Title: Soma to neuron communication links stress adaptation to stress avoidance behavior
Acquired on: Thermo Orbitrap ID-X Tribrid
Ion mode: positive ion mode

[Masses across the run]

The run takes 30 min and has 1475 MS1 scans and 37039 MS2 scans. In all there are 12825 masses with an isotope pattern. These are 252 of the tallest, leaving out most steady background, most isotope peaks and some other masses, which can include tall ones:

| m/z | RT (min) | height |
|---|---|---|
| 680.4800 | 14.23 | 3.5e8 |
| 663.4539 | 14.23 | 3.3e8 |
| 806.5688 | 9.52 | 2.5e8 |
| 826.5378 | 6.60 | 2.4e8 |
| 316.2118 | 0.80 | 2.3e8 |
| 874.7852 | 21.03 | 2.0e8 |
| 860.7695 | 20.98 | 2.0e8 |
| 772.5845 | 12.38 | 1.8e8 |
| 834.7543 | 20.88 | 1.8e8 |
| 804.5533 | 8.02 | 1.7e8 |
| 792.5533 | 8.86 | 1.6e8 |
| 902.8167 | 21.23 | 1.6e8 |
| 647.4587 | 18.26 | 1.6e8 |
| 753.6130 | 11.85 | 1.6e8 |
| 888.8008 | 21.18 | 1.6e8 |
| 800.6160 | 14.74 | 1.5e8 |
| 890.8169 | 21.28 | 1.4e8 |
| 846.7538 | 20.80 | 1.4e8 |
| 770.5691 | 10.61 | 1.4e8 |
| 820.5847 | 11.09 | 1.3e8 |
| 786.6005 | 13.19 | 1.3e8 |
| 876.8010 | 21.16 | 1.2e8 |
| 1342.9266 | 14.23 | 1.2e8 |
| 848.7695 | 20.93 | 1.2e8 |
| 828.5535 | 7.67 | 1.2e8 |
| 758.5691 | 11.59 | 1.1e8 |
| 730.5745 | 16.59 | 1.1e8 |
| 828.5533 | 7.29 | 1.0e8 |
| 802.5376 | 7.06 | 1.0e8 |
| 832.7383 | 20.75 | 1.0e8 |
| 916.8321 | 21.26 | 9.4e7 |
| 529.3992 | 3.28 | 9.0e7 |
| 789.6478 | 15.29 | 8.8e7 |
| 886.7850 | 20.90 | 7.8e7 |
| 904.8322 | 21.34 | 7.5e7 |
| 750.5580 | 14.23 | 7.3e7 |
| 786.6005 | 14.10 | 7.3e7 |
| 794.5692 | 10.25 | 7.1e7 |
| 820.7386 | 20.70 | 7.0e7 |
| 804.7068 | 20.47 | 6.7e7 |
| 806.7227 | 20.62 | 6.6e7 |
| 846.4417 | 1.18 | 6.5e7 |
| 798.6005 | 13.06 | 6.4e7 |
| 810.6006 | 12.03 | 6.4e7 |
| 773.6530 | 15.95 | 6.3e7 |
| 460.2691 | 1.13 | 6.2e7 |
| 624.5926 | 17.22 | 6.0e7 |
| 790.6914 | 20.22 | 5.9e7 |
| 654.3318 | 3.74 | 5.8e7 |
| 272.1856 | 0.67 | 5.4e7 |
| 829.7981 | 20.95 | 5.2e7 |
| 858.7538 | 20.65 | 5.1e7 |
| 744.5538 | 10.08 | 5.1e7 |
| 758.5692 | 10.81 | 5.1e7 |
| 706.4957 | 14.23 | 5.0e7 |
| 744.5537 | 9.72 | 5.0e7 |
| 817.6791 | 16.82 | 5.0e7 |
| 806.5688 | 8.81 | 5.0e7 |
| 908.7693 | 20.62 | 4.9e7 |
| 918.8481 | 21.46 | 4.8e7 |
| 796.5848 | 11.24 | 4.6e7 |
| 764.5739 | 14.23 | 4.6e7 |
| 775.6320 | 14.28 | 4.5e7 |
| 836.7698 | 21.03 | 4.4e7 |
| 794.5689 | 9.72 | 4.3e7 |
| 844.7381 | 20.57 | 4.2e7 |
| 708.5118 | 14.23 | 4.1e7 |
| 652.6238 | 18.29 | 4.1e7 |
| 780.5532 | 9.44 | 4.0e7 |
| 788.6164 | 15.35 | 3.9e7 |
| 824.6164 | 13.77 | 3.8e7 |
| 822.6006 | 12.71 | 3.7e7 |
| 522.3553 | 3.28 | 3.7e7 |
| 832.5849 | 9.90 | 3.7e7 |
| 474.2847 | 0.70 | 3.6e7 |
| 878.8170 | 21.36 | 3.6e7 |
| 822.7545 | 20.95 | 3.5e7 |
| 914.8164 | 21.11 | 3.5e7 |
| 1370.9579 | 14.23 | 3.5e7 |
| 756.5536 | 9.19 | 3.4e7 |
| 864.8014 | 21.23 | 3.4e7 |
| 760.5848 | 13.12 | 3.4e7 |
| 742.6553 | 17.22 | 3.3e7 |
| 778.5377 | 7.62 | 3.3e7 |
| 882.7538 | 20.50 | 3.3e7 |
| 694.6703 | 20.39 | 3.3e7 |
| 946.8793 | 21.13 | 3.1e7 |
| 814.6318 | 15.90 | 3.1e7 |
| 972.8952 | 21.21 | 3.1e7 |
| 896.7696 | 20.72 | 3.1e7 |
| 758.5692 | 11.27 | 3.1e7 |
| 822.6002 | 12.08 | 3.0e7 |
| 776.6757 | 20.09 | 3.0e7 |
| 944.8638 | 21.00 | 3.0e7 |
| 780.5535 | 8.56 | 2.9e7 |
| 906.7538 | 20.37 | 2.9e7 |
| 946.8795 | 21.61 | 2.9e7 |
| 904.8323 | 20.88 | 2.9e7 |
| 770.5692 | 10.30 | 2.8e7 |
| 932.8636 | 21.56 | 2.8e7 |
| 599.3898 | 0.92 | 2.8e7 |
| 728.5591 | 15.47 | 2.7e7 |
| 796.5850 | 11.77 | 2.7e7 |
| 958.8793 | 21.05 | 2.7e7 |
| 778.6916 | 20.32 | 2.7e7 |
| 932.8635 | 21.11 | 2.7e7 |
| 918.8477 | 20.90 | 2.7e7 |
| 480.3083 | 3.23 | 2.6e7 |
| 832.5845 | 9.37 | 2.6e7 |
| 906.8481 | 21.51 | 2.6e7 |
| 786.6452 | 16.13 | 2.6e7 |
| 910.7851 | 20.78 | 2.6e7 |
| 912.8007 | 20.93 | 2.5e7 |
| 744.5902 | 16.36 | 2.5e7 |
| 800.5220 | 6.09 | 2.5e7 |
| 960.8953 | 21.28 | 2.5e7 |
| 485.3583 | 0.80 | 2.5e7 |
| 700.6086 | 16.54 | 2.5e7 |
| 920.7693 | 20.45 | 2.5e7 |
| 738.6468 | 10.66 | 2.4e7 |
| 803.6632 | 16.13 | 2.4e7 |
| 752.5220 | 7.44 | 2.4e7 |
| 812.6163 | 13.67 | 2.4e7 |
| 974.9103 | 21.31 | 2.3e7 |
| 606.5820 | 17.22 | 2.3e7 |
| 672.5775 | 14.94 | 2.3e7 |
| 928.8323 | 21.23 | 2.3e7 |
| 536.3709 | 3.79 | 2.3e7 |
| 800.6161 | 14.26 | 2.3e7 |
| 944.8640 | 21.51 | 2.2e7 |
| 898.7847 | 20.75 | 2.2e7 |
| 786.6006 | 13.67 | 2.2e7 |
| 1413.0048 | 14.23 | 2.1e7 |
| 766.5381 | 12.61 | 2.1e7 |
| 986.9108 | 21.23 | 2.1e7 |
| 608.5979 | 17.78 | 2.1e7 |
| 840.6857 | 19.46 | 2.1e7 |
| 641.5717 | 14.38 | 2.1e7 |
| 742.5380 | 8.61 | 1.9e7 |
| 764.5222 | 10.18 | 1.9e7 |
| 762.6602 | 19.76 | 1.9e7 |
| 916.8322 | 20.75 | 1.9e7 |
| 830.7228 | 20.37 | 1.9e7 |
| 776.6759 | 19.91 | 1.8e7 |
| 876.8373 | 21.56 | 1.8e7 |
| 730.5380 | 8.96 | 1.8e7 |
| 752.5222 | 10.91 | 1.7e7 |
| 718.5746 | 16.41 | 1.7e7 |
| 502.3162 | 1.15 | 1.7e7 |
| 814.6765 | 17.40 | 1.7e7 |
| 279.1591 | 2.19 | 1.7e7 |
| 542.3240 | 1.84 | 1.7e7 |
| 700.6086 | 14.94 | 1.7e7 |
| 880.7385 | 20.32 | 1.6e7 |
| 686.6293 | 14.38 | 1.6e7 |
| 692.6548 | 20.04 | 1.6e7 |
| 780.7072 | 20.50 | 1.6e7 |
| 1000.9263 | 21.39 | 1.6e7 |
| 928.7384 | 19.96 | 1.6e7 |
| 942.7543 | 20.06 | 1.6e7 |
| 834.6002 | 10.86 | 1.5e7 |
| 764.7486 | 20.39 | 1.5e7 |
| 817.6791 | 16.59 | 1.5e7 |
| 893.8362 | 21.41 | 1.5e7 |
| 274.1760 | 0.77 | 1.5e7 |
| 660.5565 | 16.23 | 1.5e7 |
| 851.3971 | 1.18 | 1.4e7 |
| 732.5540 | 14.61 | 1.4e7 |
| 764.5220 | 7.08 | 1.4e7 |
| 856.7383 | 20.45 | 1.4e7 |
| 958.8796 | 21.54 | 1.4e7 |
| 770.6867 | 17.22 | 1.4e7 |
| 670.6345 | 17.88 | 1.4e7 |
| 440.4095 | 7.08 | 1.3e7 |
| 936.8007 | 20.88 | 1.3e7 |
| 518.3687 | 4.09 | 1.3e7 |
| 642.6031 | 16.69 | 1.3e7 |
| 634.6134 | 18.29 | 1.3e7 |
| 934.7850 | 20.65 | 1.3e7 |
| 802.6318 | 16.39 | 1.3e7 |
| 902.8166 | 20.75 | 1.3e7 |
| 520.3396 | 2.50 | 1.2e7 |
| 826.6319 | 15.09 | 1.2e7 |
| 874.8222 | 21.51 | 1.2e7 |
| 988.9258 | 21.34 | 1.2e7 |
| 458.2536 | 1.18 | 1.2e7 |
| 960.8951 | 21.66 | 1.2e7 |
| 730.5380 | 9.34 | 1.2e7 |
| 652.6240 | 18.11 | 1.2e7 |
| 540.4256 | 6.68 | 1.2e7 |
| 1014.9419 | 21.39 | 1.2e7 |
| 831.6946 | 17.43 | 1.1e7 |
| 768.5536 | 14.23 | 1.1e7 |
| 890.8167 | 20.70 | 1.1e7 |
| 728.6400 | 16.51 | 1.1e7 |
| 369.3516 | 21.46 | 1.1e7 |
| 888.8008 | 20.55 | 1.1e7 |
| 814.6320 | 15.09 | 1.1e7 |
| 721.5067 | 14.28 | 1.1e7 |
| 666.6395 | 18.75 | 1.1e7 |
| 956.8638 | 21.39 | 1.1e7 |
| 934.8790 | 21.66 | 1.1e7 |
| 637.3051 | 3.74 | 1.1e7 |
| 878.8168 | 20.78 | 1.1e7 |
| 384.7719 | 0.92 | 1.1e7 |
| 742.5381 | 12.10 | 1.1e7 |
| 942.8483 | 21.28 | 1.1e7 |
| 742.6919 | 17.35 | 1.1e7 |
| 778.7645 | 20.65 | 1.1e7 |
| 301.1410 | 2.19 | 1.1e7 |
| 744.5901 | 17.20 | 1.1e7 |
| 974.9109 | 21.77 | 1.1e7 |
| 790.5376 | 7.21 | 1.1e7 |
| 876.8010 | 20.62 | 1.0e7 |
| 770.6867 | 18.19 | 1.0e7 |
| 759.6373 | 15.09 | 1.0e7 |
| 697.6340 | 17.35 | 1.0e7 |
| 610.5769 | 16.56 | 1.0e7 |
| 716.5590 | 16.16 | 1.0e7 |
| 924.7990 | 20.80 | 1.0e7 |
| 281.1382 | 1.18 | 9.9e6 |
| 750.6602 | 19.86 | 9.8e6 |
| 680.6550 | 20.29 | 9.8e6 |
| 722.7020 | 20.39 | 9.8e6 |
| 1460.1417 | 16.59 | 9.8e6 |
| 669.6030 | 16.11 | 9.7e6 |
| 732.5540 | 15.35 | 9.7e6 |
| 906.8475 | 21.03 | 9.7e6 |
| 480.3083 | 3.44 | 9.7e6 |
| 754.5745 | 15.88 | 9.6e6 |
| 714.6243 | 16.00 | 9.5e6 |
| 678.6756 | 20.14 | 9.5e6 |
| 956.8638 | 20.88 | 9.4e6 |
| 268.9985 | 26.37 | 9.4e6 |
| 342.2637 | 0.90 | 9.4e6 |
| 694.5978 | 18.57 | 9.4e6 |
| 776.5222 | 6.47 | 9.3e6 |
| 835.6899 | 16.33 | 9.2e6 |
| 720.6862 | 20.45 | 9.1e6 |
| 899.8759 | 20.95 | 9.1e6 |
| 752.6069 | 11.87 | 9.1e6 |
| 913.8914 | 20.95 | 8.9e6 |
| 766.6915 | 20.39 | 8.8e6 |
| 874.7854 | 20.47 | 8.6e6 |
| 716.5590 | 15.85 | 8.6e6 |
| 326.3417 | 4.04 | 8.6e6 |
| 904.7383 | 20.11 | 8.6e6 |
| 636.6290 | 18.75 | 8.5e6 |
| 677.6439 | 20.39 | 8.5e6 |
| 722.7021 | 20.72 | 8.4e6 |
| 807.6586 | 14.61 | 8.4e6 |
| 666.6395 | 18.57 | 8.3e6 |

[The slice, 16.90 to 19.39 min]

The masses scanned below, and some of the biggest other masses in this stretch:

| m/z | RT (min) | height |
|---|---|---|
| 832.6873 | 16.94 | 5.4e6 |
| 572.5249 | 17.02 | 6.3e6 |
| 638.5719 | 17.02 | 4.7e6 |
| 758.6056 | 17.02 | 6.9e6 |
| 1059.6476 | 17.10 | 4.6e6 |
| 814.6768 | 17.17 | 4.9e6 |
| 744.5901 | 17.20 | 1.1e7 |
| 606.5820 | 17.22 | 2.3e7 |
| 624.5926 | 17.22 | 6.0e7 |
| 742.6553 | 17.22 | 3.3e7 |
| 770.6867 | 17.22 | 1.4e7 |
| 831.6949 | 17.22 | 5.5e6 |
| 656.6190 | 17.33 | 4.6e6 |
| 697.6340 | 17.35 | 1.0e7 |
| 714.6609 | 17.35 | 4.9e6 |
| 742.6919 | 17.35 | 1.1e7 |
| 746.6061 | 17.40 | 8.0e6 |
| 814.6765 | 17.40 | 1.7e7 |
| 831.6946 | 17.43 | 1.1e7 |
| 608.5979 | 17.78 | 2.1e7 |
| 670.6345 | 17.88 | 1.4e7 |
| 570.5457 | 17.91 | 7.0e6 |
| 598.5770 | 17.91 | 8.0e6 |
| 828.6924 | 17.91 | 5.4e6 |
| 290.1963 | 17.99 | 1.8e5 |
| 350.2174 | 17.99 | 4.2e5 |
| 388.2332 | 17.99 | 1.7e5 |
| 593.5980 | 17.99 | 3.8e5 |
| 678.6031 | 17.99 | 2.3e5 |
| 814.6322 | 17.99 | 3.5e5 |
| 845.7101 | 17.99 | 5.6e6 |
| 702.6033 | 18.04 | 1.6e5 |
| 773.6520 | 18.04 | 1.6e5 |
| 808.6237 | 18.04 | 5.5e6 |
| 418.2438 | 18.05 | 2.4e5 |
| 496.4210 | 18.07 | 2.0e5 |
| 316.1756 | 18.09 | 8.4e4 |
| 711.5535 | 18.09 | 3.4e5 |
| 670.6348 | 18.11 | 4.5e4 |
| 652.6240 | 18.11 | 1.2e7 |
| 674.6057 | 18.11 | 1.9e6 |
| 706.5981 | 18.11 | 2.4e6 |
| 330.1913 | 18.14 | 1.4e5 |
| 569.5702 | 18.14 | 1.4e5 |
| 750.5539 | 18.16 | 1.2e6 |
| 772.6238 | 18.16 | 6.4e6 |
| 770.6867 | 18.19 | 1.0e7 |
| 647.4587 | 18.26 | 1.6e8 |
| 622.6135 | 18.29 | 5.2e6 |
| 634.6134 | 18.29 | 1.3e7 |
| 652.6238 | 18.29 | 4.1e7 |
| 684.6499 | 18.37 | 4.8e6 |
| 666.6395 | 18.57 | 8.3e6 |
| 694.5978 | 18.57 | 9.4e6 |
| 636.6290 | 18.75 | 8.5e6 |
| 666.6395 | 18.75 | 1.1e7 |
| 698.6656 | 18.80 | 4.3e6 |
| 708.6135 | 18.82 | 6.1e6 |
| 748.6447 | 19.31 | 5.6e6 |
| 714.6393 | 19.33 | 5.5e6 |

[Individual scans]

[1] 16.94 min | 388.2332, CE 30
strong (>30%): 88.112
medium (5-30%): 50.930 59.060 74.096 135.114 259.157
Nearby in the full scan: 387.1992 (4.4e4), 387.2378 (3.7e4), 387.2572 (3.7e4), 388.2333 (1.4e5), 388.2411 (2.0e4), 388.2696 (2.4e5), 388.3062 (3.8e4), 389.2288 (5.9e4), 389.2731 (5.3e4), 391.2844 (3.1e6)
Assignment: Ion formula probably C19H34NO7+. This ion alone may not settle the call. (p = 0.53) The spectrum may be mixed.
Peak assignments:
m/z 74.096 C4H12N+
m/z 88.112 C5H14N+
m/z 259.157 C16H21NO2+•

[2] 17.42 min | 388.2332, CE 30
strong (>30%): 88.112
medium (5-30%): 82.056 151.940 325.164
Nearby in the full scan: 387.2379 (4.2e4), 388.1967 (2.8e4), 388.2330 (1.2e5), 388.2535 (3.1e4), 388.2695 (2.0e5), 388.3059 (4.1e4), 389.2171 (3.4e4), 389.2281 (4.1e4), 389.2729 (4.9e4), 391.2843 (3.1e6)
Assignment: Ion formula probably C19H34NO7+. This ion alone may not settle the call. (p = 0.54) The spectrum may be mixed.
Peak assignments:
m/z 88.112 C5H14N+
m/z 325.164 C17H25O6+

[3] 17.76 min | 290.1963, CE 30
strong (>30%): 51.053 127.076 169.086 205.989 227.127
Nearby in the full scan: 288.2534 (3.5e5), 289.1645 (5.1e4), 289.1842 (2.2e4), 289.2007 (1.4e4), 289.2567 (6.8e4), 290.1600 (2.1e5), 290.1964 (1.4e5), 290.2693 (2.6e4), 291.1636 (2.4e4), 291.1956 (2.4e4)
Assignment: Ion formula probably C14H28NO5+. A better scan would help confirm this. Some main peaks are unassigned, so the spectrum may be mixed. The spectrum may be mixed.

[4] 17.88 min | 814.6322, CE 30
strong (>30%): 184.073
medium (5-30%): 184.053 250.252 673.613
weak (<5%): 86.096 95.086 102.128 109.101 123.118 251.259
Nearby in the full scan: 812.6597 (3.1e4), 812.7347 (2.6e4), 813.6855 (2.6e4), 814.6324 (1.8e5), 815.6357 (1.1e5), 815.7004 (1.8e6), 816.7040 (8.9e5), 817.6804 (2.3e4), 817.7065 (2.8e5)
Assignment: Composition C46H89NO8P+; not identified further. (p = 0.97).
Peak assignments:
m/z 184.073 C5H15NO4P+
m/z 250.252 C17H32N+
m/z 673.613 C44H81O4+ (C2H8NO4P lost)

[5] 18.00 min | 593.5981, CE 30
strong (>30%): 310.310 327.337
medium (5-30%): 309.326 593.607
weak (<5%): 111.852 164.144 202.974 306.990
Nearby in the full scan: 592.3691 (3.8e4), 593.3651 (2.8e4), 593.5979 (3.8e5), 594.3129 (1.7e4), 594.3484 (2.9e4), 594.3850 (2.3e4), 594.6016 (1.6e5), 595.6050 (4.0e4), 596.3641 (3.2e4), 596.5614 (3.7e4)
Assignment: Composition C38H77N2O2+; not identified further. (p = 1.00). Class: Fatty Acyls.
Peak assignments:
m/z 309.326 C20H41N2+
m/z 310.310 C20H40NO+
m/z 327.337 C20H43N2O+

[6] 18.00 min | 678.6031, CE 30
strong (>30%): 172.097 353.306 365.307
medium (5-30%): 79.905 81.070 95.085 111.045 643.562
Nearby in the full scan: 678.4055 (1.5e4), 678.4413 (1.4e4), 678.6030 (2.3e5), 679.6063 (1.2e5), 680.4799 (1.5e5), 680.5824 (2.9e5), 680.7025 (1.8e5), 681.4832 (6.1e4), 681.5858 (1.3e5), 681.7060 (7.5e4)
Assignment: Composition C42H80NO5+; not identified further. (p = 1.00). Class: Glycerolipids.
Peak assignments:
m/z 81.070 C6H9+
m/z 95.085 C7H11+
m/z 172.097 C8H14NO3+
m/z 365.307 C26H39N+•

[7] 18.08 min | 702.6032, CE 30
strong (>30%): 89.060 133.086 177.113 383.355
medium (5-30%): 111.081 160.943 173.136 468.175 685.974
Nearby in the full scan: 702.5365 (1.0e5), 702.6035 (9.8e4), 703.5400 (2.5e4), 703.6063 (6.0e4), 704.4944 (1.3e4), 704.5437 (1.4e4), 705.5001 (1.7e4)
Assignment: Ion formula probably C44H80NO5+. (p = 0.80) Class: Glycerolipids. The spectrum may be mixed.
Peak assignments:
m/z 111.081 C7H11O+
m/z 383.355 C27H45N+•

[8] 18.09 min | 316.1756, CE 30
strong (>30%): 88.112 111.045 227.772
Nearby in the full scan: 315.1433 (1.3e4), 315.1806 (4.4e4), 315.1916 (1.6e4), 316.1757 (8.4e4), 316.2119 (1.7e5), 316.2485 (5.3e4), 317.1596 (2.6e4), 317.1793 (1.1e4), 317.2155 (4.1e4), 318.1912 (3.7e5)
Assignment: Ion formula probably C15H26NO6+. This ion alone may not settle the call. (p = 0.63) The spectrum may be mixed.
Peak assignments:
m/z 88.112 C5H14N+
m/z 111.045 C6H7O2+

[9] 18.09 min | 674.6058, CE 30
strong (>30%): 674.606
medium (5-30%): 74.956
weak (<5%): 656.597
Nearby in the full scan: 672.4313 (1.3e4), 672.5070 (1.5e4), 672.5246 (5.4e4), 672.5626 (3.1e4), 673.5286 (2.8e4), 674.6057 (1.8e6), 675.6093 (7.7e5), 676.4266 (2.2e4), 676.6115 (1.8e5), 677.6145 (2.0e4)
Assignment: Composition C41H81NNaO4+; not identified further. This ion alone may not settle the call.

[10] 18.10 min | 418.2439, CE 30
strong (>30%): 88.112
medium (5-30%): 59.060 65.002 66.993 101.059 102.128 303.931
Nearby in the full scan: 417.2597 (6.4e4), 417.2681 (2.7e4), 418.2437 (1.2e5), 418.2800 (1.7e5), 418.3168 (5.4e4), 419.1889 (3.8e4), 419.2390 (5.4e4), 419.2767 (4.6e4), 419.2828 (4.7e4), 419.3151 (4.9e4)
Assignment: Small ions: 102.128 C6H16N+, 101.059 C5H9O2+, 88.112 C5H14N+, 59.060 C2H7N2+. The spectrum may be mixed.

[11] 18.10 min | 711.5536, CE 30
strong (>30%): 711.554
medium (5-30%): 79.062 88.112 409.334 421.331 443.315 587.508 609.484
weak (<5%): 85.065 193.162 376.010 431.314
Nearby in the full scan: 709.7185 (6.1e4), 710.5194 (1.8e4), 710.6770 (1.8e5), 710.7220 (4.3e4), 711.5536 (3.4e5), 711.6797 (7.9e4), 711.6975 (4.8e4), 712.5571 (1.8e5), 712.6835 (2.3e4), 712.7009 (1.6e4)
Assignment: Ion formula probably C43H76NaO6+. This ion alone may not settle the call.

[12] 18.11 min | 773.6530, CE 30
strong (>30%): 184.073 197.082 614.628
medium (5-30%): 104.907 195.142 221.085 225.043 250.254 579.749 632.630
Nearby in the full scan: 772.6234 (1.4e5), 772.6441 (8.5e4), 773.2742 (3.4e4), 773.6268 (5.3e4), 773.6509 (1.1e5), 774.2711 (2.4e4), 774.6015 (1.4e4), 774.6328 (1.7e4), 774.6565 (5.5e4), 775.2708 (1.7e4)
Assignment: Ion formula probably C44H90N2O6P+. The spectrum may be mixed.

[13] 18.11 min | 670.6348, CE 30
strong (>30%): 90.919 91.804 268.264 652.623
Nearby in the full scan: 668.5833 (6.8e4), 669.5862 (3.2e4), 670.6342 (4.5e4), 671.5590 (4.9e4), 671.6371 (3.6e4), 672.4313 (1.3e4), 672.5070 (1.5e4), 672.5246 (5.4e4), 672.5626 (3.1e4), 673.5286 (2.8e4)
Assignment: Probably Cer 41:0;O4, C41H83NO5, as [M+H]+.

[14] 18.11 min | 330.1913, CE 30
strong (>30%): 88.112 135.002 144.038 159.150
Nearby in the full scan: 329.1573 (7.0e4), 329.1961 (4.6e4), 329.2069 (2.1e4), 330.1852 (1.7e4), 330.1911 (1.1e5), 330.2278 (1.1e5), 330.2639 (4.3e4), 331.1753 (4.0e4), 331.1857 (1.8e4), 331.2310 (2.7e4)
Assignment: Ion formula probably C16H28NO6+. A better scan would help confirm this. Some main peaks are unassigned, so the spectrum may be mixed. The spectrum may be mixed.

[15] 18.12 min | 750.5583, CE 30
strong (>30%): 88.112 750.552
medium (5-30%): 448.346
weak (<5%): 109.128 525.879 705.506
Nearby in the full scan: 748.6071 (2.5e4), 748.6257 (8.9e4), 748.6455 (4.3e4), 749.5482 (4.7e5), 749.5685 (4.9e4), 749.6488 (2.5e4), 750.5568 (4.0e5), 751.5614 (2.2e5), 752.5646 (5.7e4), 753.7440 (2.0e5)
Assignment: Small ions: 88.112 C5H14N+.

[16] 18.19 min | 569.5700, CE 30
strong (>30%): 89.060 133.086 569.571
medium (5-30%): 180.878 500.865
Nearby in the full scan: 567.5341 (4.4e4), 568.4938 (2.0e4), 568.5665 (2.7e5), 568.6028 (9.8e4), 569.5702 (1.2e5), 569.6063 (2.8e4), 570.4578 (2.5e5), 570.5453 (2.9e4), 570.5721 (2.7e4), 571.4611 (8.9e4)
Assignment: Composition C36H74NO3+; not identified further. What was isolated is the M+1 isotope of that ion. (p = 0.95)

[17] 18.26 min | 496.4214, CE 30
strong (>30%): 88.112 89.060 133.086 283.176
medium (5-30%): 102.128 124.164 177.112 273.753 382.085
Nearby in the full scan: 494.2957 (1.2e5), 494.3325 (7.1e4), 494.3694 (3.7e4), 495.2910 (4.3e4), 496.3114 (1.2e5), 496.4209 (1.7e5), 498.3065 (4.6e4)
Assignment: Ion formula probably C26H58NO7+. (p = 0.68)

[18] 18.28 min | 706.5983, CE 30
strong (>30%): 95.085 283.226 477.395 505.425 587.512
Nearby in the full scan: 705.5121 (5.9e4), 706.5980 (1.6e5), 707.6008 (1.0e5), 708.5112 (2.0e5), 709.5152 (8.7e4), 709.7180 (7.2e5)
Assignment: Ion formula probably C43H80NO6+. (p = 0.72).
Peak assignments:
m/z 95.085 C7H11+
m/z 283.226 C17H31O3+
m/z 505.425 C32H57O4+

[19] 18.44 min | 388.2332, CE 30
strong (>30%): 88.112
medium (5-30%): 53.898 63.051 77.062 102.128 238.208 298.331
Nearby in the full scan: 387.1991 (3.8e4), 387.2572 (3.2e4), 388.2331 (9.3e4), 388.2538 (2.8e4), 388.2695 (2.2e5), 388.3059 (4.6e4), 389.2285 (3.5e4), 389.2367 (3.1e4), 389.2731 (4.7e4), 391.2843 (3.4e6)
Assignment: Small ions: 102.128 C6H16N+, 88.112 C5H14N+. The spectrum may be mixed.

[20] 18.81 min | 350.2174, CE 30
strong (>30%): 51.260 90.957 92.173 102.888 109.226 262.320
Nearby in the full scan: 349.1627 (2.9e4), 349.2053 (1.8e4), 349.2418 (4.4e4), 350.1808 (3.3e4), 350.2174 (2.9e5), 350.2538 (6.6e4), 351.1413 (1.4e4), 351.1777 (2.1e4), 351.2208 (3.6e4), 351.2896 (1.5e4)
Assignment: Composition C16H32NO7+; not identified further. A better scan would help confirm this. Some main peaks are unassigned, so the spectrum may be mixed.

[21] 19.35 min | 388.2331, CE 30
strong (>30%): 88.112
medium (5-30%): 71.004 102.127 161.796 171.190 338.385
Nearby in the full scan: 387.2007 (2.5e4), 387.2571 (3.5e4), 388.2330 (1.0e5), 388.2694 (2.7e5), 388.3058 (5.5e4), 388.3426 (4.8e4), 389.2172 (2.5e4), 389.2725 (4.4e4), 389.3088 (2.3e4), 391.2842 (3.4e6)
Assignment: Ion formula probably C19H34NO7+. This ion alone may not settle the call. (p = 0.74) The spectrum may be mixed.
Peak assignments:
m/z 88.112 C5H14N+
m/z 102.127 C6H16N+

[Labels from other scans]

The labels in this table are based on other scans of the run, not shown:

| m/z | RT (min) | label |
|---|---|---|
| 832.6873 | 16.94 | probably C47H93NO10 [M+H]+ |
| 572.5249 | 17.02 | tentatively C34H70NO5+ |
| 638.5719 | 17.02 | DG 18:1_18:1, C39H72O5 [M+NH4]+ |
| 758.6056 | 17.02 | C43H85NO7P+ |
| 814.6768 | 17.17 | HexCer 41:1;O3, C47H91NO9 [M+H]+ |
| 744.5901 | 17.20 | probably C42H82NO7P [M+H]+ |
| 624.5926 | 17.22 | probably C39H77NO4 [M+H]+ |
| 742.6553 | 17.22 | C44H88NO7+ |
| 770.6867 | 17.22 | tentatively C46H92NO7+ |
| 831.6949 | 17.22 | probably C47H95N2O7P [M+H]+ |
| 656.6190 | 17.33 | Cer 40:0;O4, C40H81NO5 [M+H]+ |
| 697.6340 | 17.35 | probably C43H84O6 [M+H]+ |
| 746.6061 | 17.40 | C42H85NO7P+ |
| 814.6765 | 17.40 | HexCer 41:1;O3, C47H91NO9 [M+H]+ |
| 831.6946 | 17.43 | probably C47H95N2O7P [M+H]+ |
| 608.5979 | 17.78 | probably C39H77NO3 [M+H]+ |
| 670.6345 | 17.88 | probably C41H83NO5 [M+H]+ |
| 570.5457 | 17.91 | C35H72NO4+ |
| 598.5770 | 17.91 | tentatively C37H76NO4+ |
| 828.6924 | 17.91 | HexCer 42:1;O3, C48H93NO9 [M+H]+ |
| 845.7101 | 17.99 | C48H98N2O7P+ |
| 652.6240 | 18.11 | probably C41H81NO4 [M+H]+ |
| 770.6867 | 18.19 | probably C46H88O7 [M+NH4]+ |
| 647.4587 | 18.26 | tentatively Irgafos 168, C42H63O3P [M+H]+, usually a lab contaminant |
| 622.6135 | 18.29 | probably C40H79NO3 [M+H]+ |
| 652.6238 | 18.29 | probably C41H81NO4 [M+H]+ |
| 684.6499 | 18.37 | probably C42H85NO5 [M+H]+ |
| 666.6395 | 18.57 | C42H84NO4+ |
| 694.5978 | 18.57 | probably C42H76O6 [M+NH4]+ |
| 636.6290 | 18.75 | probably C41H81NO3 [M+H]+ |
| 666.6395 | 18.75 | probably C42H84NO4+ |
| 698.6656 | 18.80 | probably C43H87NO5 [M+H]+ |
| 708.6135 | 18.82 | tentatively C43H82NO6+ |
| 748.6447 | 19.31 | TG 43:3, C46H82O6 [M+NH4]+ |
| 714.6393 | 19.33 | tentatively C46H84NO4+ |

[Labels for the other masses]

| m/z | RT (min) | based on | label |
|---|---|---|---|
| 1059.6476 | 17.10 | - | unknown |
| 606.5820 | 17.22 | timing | probably [M+H-H2O]+ of the molecule that gives 624.5926 (C39H77NO4) |
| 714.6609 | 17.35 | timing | probably [M+NH4]+ of the molecule that gives 697.6340 (C43H84O6) |
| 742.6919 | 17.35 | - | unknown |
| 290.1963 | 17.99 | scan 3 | tentatively C14H28NO5+ (the spectrum may be mixed) |
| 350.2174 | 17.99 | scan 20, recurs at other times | probably C16H32NO7+ (the spectrum may be mixed) (perhaps background, or a peak's tail) |
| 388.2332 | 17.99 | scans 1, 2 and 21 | tentatively C19H34NO7+ (the spectrum may be mixed) |
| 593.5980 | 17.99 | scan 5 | C38H77N2O2+ |
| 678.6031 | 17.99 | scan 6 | C42H80NO5+ |
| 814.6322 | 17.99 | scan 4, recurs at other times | C46H89NO8P+ (perhaps background, or a peak's tail) |
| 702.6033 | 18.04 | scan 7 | tentatively C44H80NO5+ (the spectrum may be mixed) |
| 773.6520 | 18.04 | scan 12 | tentatively C44H90N2O6P+ (the spectrum may be mixed) |
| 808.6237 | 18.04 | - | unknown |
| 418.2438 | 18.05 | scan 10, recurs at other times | unknown (perhaps background, or a peak's tail) |
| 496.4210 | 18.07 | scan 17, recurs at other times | tentatively C26H58NO7+ (perhaps background, or a peak's tail) |
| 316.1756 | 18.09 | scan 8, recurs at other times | tentatively C15H26NO6+ (the spectrum may be mixed) (perhaps background, or a peak's tail) |
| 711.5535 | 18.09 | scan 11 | tentatively C43H76NaO6+ |
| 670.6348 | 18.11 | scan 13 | likely Cer 41:0;O4, C41H83NO5 [M+H]+ |
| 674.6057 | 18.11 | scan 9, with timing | probably [M+Na]+ of the molecule that gives 652.6240 (C41H81NO4) |
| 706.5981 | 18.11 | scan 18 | tentatively C43H80NO6+ |
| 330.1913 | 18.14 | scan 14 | tentatively C16H28NO6+ (the spectrum may be mixed) |
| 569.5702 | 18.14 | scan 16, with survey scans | probably an isotope peak of 568.5665 |
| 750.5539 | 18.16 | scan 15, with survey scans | probably an isotope peak of 749.5479 |
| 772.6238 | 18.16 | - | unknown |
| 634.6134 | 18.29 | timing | probably [M+H-H2O]+ of the molecule that gives 652.6238 (C41H81NO4) |

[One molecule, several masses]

- At 17.22 min, 2 masses probably come from one molecule, C39H77NO4: 624.5926 [M+H]+ and 606.5820 [M+H-H2O]+.
- At 17.35 min, 2 masses probably come from one molecule, C43H84O6: 697.6340 [M+H]+ and 714.6609 [M+NH4]+.
- At 18.11 min, 2 masses probably come from one molecule, C41H81NO4: 652.6240 [M+H]+ and 674.6057 [M+Na]+.
- At 18.29 min, 2 masses probably come from one molecule, C41H81NO4: 652.6238 [M+H]+ and 634.6134 [M+H-H2O]+.